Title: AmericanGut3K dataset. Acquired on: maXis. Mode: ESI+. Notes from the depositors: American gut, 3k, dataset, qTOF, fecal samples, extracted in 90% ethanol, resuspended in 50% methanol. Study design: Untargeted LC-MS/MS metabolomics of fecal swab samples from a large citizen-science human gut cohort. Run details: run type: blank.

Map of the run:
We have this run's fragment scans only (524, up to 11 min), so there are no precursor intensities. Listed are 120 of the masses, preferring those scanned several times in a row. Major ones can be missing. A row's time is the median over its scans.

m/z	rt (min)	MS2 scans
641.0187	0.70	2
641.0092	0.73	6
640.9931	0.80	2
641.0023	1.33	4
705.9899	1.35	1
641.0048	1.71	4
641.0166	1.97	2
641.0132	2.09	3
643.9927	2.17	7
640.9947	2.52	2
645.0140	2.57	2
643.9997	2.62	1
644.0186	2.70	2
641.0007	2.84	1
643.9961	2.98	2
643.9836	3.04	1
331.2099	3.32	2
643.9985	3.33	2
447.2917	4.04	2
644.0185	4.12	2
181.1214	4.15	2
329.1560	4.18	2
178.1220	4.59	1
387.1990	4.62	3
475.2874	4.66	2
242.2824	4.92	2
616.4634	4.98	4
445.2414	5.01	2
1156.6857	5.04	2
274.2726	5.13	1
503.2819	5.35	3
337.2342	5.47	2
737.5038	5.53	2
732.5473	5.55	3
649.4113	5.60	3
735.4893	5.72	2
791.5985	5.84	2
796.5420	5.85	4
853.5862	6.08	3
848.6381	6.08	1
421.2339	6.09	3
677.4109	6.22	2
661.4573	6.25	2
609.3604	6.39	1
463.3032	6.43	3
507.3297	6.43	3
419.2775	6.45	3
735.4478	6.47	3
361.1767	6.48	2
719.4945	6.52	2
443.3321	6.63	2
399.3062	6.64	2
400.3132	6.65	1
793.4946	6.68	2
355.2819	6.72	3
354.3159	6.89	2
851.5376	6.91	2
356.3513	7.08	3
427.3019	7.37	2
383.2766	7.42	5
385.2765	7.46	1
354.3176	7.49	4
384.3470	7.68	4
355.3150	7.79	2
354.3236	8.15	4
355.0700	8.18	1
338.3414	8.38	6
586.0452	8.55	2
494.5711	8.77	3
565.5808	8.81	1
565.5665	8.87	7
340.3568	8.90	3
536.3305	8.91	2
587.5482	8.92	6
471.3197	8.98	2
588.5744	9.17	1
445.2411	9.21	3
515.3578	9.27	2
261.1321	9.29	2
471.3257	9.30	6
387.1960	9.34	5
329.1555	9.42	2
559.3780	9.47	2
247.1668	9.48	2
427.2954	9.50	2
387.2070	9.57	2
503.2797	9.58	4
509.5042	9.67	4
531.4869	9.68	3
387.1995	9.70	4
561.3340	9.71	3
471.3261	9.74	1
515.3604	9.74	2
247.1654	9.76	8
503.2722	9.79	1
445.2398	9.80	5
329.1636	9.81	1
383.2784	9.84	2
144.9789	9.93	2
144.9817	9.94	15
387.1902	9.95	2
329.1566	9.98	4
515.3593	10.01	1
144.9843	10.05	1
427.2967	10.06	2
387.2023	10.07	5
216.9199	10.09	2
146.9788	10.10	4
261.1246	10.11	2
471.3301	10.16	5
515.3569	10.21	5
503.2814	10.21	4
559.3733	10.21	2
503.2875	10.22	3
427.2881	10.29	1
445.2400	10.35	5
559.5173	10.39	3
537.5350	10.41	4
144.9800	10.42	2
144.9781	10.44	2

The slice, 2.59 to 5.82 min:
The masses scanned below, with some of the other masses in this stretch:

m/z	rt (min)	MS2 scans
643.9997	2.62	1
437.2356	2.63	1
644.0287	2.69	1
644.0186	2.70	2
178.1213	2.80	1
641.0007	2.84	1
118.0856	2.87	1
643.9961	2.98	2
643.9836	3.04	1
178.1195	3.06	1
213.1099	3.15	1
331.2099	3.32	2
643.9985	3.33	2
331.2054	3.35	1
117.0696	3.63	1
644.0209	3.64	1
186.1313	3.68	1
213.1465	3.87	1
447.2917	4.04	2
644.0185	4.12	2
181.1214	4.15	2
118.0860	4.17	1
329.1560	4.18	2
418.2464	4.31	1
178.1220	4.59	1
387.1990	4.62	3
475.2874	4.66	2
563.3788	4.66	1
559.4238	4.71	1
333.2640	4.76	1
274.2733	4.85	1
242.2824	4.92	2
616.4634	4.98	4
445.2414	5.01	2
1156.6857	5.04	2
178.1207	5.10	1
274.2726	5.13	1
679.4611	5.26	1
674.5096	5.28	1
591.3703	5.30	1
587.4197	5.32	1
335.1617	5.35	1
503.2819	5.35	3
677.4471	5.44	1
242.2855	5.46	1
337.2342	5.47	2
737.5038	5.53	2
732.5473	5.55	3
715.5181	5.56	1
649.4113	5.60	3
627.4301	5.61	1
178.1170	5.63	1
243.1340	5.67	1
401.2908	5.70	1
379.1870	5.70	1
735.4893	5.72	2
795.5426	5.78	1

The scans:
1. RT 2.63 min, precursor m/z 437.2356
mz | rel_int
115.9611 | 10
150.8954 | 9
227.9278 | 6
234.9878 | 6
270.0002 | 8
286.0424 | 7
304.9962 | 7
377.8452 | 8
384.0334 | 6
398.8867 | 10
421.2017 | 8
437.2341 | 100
Composition C18H38NaO10+; not identified further. This ion alone may not settle the call.

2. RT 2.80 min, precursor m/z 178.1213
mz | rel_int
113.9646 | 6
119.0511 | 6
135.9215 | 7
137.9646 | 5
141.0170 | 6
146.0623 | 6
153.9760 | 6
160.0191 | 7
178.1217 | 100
Tentative composition C11H16NO+. This scan alone may not settle the call.

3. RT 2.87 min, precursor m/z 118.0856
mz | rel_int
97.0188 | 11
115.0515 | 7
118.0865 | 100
Tentative composition C5H12NO2+.

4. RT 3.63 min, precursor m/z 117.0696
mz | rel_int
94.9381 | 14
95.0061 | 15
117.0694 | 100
Composition C9H9+; not identified further. This scan alone may not settle the call.

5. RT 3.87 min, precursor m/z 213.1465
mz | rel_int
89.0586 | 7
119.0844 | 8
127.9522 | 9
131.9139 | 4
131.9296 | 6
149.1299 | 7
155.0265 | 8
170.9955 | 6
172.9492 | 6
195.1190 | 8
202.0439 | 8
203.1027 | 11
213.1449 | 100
Tentative composition C10H22NaO3+. This ion alone may not settle the call.

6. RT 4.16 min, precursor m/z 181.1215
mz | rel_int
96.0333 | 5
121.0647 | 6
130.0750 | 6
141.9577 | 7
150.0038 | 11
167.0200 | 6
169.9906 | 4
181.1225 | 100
Tentative composition C11H17O2+. This scan alone may not settle the call.

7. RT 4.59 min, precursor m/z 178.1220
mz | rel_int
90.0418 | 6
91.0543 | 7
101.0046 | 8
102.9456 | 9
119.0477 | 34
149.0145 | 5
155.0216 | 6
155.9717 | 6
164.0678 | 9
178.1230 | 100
Composition C11H16NO+; not identified further.

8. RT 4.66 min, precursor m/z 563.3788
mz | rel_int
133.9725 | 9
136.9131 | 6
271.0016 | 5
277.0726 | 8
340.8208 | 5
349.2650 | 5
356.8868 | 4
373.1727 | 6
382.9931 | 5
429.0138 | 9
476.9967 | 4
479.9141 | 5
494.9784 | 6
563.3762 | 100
Tentative composition C27H56NaO10+. This ion alone may not settle the call.

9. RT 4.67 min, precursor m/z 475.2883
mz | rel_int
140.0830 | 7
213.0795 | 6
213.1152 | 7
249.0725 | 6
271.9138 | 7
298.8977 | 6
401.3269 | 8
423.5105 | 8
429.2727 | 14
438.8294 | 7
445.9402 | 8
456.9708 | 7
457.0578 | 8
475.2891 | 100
Tentative composition C28H43O4S+. This scan alone may not settle the call.

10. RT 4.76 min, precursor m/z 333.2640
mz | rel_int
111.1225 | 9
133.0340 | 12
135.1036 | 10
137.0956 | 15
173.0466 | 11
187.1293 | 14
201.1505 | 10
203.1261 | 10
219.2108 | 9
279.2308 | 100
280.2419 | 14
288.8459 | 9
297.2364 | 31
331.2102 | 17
C18H37O5+; most likely C18H36O5 as [M+H]+. No structure assigned.
Candidates for C18H36O5 [M+H]+, with the chance of each: Isophloionolic acid, O=C(O)CCCCCCCC(O)C(O)CCCCCCCCO 14% | 18,18,18-trihydroxyoctadecanoic acid, O=C(O)CCCCCCCCCCCCCCCCC(O)(O)O 4% | 9,10,12-trihydroxyoctadecanoic acid, CCCCCCC(O)CC(O)C(O)CCCCCCCC(=O)O 4% | 9,10,13-trihydroxystearic acid, CCCCCC(O)CCC(O)C(O)CCCCCCCC(=O)O 4% | 10,13,16-trihydroxyoctadecanoic acid, CCC(O)CCC(O)CCC(O)CCCCCCCCC(=O)O 3% | not listed 71%
Peaks: 279.2308 C18H31O2+ (loss of 3 H2O) | 219.2108 C16H27+ | 203.1261 C10H19O4+ | 137.0956 C9H13O+

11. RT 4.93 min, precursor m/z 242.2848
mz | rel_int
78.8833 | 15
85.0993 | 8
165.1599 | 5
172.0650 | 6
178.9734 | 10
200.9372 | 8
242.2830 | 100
Tentative composition C16H36N+.

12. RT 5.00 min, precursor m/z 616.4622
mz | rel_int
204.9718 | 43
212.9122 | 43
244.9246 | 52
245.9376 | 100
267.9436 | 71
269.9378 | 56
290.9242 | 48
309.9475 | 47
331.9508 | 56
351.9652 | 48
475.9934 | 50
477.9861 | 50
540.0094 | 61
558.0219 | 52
Tentative composition C30H66NO11+. This scan alone may not settle the call. Some main peaks are unassigned, so the spectrum may be mixed.

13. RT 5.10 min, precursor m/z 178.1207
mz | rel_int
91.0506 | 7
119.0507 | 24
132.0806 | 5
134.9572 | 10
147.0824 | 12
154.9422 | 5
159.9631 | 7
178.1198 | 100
Tentative composition C9H17NNaO+. This scan alone may not settle the call.

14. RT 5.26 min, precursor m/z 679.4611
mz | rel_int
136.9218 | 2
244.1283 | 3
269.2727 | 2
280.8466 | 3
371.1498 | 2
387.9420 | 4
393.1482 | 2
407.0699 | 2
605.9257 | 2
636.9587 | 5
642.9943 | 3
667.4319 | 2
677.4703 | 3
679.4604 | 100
Tentative composition C33H68NaO12+. This ion alone may not settle the call.

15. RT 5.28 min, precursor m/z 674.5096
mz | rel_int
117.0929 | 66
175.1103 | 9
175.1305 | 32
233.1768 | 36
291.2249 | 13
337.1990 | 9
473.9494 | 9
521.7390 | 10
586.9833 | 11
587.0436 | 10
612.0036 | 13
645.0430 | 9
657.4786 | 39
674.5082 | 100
Tentative composition C33H72NO12+. This scan alone may not settle the call.

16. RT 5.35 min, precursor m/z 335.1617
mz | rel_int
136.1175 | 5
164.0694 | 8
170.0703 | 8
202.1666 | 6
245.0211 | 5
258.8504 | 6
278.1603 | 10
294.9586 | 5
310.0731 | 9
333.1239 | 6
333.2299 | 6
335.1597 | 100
Tentative composition C20H24NaO3+. This ion alone may not settle the call.

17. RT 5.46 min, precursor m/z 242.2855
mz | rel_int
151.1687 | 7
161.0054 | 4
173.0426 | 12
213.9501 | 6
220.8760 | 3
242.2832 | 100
Tentative composition C16H36N+. This scan alone may not settle the call.

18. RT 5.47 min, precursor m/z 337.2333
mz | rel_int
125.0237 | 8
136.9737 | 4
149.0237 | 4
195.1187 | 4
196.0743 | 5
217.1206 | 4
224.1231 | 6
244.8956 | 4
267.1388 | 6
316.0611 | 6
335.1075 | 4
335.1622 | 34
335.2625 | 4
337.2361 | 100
Tentative composition C18H34NaO4+. This ion alone may not settle the call.

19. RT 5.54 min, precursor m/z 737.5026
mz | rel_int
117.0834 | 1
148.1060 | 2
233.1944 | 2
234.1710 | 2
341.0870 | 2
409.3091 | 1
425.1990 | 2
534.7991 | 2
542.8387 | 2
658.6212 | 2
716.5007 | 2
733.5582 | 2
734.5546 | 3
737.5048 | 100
Tentative composition C36H74NaO13+. This ion alone may not settle the call.

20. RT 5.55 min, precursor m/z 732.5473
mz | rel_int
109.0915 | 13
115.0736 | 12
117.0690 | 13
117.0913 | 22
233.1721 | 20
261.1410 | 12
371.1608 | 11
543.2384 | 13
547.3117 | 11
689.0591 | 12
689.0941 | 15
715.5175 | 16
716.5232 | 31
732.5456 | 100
Tentative composition C36H78NO13+. This scan alone may not settle the call.

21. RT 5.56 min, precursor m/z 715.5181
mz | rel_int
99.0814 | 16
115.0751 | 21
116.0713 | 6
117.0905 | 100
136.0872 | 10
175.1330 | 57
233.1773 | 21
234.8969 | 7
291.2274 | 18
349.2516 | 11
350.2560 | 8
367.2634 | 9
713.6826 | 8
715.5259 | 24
[M+H]+ of C36H74O13, probably PPG (12), CC(O)COC(C)COC(C)COC(C)COC(C)COC(C)COC(C)COC(C)COC(C)COC(C)COC(C)COC(C)CO.
Candidates for C36H74O13 [M+H]+, with the chance of each: PPG (12), CC(O)COC(C)COC(C)COC(C)COC(C)COC(C)COC(C)COC(C)COC(C)COC(C)COC(C)COC(C)CO 79% | not listed 21%
Peaks: 715.5259 C36H75O13+ (precursor) | 367.2634 C25H35O2+ | 349.2516 C25H33O+ | 175.1330 C9H19O3+ | 136.0872 C9H12O+• | 117.0905 C6H13O2+ | 115.0751 C6H11O2+

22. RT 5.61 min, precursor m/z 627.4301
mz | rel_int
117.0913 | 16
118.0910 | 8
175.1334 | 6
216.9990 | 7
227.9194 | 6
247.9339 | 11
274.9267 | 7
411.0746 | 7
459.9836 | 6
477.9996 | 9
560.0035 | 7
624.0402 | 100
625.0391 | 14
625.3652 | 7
By mass alone: 117.0913 C6H13O2+.

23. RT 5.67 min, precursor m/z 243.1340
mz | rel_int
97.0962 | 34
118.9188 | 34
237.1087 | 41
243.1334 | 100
Tentative composition C14H20NaO2+. This scan alone may not settle the call.

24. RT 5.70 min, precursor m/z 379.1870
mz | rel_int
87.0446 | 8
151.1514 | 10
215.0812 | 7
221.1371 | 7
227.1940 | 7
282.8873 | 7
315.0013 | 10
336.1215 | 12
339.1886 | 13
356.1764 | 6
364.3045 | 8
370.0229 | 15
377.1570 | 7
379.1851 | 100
Tentative composition C22H28NaO4+. This scan alone may not settle the call.

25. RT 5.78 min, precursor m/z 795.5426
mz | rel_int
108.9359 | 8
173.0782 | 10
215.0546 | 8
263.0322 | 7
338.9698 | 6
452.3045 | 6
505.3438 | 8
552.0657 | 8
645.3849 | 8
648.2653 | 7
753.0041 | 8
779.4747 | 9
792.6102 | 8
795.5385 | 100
Tentative composition C39H80NaO14+. This ion alone may not settle the call.

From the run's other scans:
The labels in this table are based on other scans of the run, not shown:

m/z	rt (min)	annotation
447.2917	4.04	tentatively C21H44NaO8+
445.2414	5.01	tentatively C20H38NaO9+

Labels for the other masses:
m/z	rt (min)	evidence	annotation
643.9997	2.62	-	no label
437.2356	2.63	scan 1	probably C18H38NaO10+
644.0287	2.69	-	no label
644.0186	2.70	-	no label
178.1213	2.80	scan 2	tentatively C11H16NO+
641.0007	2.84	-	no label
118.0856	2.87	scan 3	tentatively C5H12NO2+
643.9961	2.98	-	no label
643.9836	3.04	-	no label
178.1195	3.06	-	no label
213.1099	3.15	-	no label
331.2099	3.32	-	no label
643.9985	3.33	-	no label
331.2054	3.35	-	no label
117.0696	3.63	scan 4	probably C9H9+
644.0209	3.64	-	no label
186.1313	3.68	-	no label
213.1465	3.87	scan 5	tentatively C10H22NaO3+
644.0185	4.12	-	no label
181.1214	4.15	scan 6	tentatively C11H17O2+
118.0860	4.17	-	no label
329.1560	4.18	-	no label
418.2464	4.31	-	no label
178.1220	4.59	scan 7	probably C11H16NO+
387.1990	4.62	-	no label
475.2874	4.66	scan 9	tentatively C28H43O4S+
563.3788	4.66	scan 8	tentatively C27H56NaO10+
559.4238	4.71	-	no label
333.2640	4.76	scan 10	probably C18H36O5 [M+H]+
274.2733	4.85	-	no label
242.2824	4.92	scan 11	tentatively C16H36N+
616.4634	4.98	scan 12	tentatively C30H66NO11+ (the spectrum may be mixed)
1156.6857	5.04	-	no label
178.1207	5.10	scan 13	tentatively C9H17NNaO+
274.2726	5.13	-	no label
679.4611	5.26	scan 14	tentatively C33H68NaO12+
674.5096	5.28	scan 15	tentatively C33H72NO12+
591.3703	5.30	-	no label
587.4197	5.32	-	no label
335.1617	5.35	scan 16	tentatively C20H24NaO3+
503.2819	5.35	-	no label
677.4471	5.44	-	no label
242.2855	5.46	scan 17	tentatively C16H36N+
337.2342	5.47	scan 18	tentatively C18H34NaO4+
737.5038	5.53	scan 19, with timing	probably [M+Na]+ of the molecule that gives 715.5181 (likely PPG (12)), usually a lab contaminant
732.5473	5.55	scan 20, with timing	probably [M+NH4]+ of the molecule that gives 715.5181 (likely PPG (12)), usually a lab contaminant
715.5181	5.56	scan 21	likely PPG (12), C36H74O13 [M+H]+, usually a lab contaminant
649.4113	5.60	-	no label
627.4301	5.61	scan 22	no label
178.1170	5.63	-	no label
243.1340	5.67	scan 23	tentatively C14H20NaO2+
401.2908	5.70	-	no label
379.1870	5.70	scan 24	tentatively C22H28NaO4+
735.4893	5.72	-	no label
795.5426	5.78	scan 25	tentatively C39H80NaO14+

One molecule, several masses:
- At 5.56 min, 3 masses probably come from one molecule, likely PPG (12) (C36H74O13), usually a lab contaminant: 715.5181 [M+H]+, 737.5038 [M+Na]+ and 732.5473 [M+NH4]+.